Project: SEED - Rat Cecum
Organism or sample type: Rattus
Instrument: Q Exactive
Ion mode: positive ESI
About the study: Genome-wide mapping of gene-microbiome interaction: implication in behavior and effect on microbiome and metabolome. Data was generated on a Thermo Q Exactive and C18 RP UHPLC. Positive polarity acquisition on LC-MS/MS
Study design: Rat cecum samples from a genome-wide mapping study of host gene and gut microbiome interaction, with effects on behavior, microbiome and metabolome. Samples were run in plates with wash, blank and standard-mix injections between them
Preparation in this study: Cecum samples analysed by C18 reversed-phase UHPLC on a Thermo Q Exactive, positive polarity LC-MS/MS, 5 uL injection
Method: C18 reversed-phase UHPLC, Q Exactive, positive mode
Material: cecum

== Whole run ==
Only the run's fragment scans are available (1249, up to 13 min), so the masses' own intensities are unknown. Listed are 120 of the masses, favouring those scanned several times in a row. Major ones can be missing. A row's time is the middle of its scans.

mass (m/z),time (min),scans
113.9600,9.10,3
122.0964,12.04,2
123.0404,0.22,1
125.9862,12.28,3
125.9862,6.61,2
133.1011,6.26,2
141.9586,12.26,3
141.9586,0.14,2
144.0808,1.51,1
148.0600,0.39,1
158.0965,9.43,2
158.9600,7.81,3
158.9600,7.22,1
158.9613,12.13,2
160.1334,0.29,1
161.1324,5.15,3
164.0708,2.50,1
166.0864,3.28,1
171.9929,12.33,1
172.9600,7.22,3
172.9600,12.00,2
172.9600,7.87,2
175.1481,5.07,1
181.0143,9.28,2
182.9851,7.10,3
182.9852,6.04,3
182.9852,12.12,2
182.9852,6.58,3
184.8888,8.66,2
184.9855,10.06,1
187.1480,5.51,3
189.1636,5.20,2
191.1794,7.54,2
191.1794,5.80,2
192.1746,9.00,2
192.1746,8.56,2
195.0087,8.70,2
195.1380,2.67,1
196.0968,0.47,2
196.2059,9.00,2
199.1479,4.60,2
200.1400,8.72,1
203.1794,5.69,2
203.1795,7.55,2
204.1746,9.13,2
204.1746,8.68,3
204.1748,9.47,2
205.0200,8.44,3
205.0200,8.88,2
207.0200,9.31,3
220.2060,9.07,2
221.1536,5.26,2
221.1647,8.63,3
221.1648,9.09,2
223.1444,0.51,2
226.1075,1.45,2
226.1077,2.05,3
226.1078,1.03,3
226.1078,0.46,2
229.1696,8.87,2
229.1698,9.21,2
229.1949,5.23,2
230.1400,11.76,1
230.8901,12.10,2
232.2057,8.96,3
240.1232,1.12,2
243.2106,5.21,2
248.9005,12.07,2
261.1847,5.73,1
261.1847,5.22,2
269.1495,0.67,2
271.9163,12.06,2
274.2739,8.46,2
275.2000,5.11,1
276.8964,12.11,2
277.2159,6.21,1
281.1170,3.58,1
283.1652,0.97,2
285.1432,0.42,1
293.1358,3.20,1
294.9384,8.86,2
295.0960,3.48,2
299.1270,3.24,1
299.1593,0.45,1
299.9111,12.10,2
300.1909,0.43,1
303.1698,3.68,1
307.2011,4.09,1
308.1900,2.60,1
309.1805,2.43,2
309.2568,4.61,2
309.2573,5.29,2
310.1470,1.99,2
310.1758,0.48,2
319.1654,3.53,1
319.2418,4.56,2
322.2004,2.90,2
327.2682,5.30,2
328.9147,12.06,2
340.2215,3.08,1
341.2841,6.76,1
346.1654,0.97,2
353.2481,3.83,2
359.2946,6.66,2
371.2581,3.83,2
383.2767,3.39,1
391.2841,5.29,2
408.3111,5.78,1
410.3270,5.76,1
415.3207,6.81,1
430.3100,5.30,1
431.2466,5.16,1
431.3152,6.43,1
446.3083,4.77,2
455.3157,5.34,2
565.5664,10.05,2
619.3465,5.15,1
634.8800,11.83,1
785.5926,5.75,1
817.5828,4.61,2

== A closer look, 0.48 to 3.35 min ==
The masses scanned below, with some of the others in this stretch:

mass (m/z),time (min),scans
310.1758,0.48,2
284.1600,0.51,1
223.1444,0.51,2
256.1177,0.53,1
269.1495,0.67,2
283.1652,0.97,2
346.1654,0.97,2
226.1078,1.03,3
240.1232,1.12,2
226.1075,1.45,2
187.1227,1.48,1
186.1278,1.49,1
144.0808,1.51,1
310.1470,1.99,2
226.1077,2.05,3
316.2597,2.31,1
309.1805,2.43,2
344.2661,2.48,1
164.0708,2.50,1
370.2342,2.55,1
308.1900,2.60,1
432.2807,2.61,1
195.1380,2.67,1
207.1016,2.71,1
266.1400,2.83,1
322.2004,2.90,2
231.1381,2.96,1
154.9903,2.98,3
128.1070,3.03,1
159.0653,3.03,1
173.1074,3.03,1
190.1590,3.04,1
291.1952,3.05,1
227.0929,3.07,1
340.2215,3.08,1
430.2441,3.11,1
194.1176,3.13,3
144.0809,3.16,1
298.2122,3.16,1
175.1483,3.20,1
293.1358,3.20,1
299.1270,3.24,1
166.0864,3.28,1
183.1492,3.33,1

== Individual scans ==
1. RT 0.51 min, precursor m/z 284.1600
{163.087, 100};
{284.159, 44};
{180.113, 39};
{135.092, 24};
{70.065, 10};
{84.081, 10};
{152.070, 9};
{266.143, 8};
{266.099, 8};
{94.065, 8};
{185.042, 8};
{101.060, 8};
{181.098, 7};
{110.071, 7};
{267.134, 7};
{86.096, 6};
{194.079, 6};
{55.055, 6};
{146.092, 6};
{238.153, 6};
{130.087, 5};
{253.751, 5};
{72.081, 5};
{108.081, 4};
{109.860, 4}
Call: Ion formula C13H22N3O4+; adduct and structure open.
Peaks: 55.055 C4H7+; 70.065 C4H8N+; 72.081 C4H10N+; 84.081 C5H10N+; 86.096 C5H12N+; 94.065 C6H8N+; 101.060 C5H9O2+; 108.081 C7H10N+; 110.071 C5H8N3+; 130.087 C6H12NO2+; 135.092 C8H11N2+; 146.092 C5H12N3O2+; 152.070 C8H10NO2+; 163.087 C9H11N2O+; 180.113 C9H14N3O+; 181.098 C9H13N2O2+; 267.134 C13H19N2O4+ (loss of NH3); 284.159 precursor

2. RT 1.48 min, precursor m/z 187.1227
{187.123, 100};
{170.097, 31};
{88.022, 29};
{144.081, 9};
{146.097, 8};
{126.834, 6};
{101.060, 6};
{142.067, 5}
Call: C12H15N2+; most likely C12H14N2 as [M+H]+. No structure assigned.
Ranked candidates for C12H14N2 [M+H]+: N-(1-Naphthyl)ethylenediamine, NCCNc1cccc2ccccc12, p=0.41; not listed, p=0.59
Peaks: 144.081 C10H10N+ (loss of C2H5N); 146.097 C10H12N+ (loss of C2H3N); 170.097 C12H12N+ (loss of NH3); 187.123 precursor

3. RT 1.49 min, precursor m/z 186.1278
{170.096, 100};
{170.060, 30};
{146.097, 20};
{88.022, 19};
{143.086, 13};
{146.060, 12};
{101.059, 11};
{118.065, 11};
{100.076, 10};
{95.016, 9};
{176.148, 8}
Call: C13H16N+; most likely C13H15N as [M+H]+. No structure assigned.
Ranked candidates for C13H15N [M+H]+: 2,3,4,8-tetramethylquinoline, Cc1nc2c(C)cccc2c(C)c1C, p=0.11; 4a-methyl-1,2,3,4-tetrahydrocarbazole, CC12CCCCC1=Nc1ccccc12, p=0.06; not listed, p=0.83
Peaks: 118.065 C8H8N+ (loss of C5H8); 143.086 C11H11+ (loss of C2H5N); 146.097 C10H12N+ (loss of C3H4); 170.096 C12H12N+ (loss of CH4)

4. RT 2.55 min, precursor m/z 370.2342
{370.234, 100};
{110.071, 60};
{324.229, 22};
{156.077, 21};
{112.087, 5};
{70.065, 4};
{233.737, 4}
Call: Best ion formula, uncertain: C18H32N3O5+. Likely class: Carboxylic acids and derivatives.
Peaks: 70.065 C4H8N+; 110.071 C5H8N3+; 112.087 C5H10N3+; 156.077 C6H10N3O2+; 324.229 C17H30N3O3+ (loss of CH2O2); 370.234 precursor

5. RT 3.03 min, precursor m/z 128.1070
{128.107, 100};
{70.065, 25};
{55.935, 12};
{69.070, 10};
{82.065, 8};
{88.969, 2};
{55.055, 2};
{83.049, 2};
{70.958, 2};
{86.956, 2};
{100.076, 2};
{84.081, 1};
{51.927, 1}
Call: Best ion formula, uncertain: C7H14NO+.
Peaks: 55.055 C4H7+ (loss of C3H7NO); 69.070 C5H9+ (loss of C2H5NO); 70.065 C4H8N+ (loss of C3H6O); 82.065 C5H8N+ (loss of C2H6O); 83.049 C5H7O+ (loss of C2H7N); 84.081 C5H10N+ (loss of C2H4O); 100.076 C5H10NO+ (loss of C2H4); 128.107 precursor

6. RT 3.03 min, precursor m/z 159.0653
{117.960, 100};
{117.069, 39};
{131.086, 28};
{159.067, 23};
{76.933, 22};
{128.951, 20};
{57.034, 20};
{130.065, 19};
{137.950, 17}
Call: Best ion formula, uncertain: C7H11O4+. This scan alone may not settle the call.

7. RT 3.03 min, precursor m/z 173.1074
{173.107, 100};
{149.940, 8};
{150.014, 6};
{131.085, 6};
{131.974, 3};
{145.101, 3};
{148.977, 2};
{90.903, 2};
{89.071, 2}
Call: Likely inorganic or metal-containing ion. This scan alone may not settle the call.

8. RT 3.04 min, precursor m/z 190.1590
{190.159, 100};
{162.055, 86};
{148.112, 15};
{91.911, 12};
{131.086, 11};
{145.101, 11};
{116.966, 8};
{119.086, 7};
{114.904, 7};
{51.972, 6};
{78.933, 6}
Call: Best ion formula, uncertain: C13H20N+. This scan alone may not settle the call.

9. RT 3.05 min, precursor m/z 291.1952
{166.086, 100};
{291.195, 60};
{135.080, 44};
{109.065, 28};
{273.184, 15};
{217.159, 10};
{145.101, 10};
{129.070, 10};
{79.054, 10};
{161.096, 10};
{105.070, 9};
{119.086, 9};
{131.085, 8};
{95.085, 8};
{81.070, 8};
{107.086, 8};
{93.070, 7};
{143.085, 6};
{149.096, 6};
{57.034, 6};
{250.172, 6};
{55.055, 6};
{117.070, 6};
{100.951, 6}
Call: Ion formula C18H27O3+; adduct and structure open.

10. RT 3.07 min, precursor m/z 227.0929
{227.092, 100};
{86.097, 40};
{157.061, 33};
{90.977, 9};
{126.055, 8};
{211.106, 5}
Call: By mass alone: 86.097 C5H12N+. Commonly read as 86.097 (leucine or isoleucine immonium), though other structures fit.

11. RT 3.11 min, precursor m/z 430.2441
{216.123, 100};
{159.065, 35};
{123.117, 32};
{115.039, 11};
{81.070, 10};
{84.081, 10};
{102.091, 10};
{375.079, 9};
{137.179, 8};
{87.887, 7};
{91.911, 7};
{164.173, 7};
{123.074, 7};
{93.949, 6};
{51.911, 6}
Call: [M+H]+ of C21H35NO8, probably COC(=O)CCC(=O)OCCN1C(C)(C)CC(OC(=O)CCC(=O)OC)CC1(C)C.
Ranked candidates for C21H35NO8 [M+H]+: COC(=O)CCC(=O)OCCN1C(C)(C)CC(OC(=O)CCC(=O)OC)CC1(C)C, p=0.75; not listed, p=0.25
Peaks: 81.070 C6H9+; 84.081 C5H10N+ tetrahydropyridinium (piperidine type); 102.091 C5H12NO+; 115.039 C5H7O3+ from *C(=O)CCC(=O)OC; 123.117 C9H15+; 159.065 C7H11O4+ from *CCOC(=O)CCC(=O)OC; 216.123 C10H18NO4+

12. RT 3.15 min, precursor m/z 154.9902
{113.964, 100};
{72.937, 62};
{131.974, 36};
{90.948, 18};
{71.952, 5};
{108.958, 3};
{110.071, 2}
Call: Likely inorganic or metal-containing ion.

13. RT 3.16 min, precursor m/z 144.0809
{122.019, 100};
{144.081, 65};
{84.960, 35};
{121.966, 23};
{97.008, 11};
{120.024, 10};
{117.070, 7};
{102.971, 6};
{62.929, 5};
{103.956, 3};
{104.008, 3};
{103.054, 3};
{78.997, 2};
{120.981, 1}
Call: Best ion formula, uncertain: C10H10N+. Another ion of the same compound would help confirm this. Some main peaks are unassigned, so the spectrum may be mixed.

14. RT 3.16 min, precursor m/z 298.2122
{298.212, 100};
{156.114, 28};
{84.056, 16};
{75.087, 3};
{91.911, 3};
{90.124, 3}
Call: By mass alone: 84.056 C3H6N3+. Formula candidates: C15H28N3O3+ 0.33.

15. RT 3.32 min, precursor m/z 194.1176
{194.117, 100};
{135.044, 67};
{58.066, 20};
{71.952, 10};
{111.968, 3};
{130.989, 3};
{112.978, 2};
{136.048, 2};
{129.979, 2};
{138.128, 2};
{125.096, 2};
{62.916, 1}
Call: C11H16NO2+; most likely C11H16NO2 as [M]+. No structure assigned.
Ranked candidates for C11H16NO2 [M]+: (4-carboxyphenyl)methyl-trimethylazanium, C[N+](C)(C)Cc1ccc(C(=O)O)cc1, p=0.48; (3-carboxyphenyl)methyl-trimethylazanium, C[N+](C)(C)Cc1cccc(C(=O)O)c1, p=0.03; not listed, p=0.49
Peaks: 58.066 C3H8N+; 135.044 C8H7O2+ (loss of C3H9N); 194.117 precursor

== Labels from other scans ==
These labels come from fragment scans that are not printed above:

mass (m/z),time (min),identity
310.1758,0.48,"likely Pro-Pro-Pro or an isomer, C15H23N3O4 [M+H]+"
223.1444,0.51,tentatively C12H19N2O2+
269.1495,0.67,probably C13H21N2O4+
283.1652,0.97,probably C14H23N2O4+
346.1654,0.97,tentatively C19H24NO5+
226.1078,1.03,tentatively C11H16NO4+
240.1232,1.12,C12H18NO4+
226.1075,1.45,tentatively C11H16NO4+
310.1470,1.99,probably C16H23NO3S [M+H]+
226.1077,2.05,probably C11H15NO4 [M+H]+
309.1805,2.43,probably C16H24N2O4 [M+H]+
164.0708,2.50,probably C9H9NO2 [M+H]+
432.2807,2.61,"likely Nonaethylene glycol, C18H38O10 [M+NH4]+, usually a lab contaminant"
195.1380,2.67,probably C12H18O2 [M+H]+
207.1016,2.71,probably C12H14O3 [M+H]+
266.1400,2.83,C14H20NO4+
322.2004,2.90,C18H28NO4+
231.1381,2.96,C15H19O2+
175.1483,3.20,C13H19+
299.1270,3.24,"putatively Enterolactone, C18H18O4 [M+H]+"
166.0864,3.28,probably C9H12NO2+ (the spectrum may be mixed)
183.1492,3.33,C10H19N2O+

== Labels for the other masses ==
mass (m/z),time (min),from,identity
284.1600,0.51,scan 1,C13H22N3O4+
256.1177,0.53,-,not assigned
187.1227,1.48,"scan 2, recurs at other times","probably C12H14N2 [M+H]+ (perhaps background, or a peak's tail)"
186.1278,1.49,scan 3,probably C13H15N [M+H]+
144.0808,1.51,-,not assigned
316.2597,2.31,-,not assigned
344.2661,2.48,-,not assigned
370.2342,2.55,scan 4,tentatively C18H32N3O5+
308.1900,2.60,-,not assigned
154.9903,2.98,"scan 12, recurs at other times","probably an inorganic or metal-containing ion (perhaps background, or a peak's tail)"
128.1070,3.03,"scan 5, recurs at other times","tentatively C7H14NO+ (perhaps background, or a peak's tail)"
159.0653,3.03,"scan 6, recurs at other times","tentatively C7H11O4+ (perhaps background, or a peak's tail)"
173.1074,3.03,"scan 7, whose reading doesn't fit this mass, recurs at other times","not assigned (perhaps background, or a peak's tail)"
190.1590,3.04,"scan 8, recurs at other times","tentatively C13H20N+ (perhaps background, or a peak's tail)"
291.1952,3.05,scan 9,probably C18H27O3+
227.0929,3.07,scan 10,not assigned
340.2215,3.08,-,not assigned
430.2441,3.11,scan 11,"likely COC(=O)CCC(=O)OCCN1C(C)(C)CC(OC(=O)CCC(=O)OC)CC1(C)C, C21H35NO8 [M+H]+, usually a lab contaminant"
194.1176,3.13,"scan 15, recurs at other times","probably C11H16NO2 [M]+ (perhaps background, or a peak's tail)"
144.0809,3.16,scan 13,tentatively C10H10N+ (the spectrum may be mixed)
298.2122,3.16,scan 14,not assigned
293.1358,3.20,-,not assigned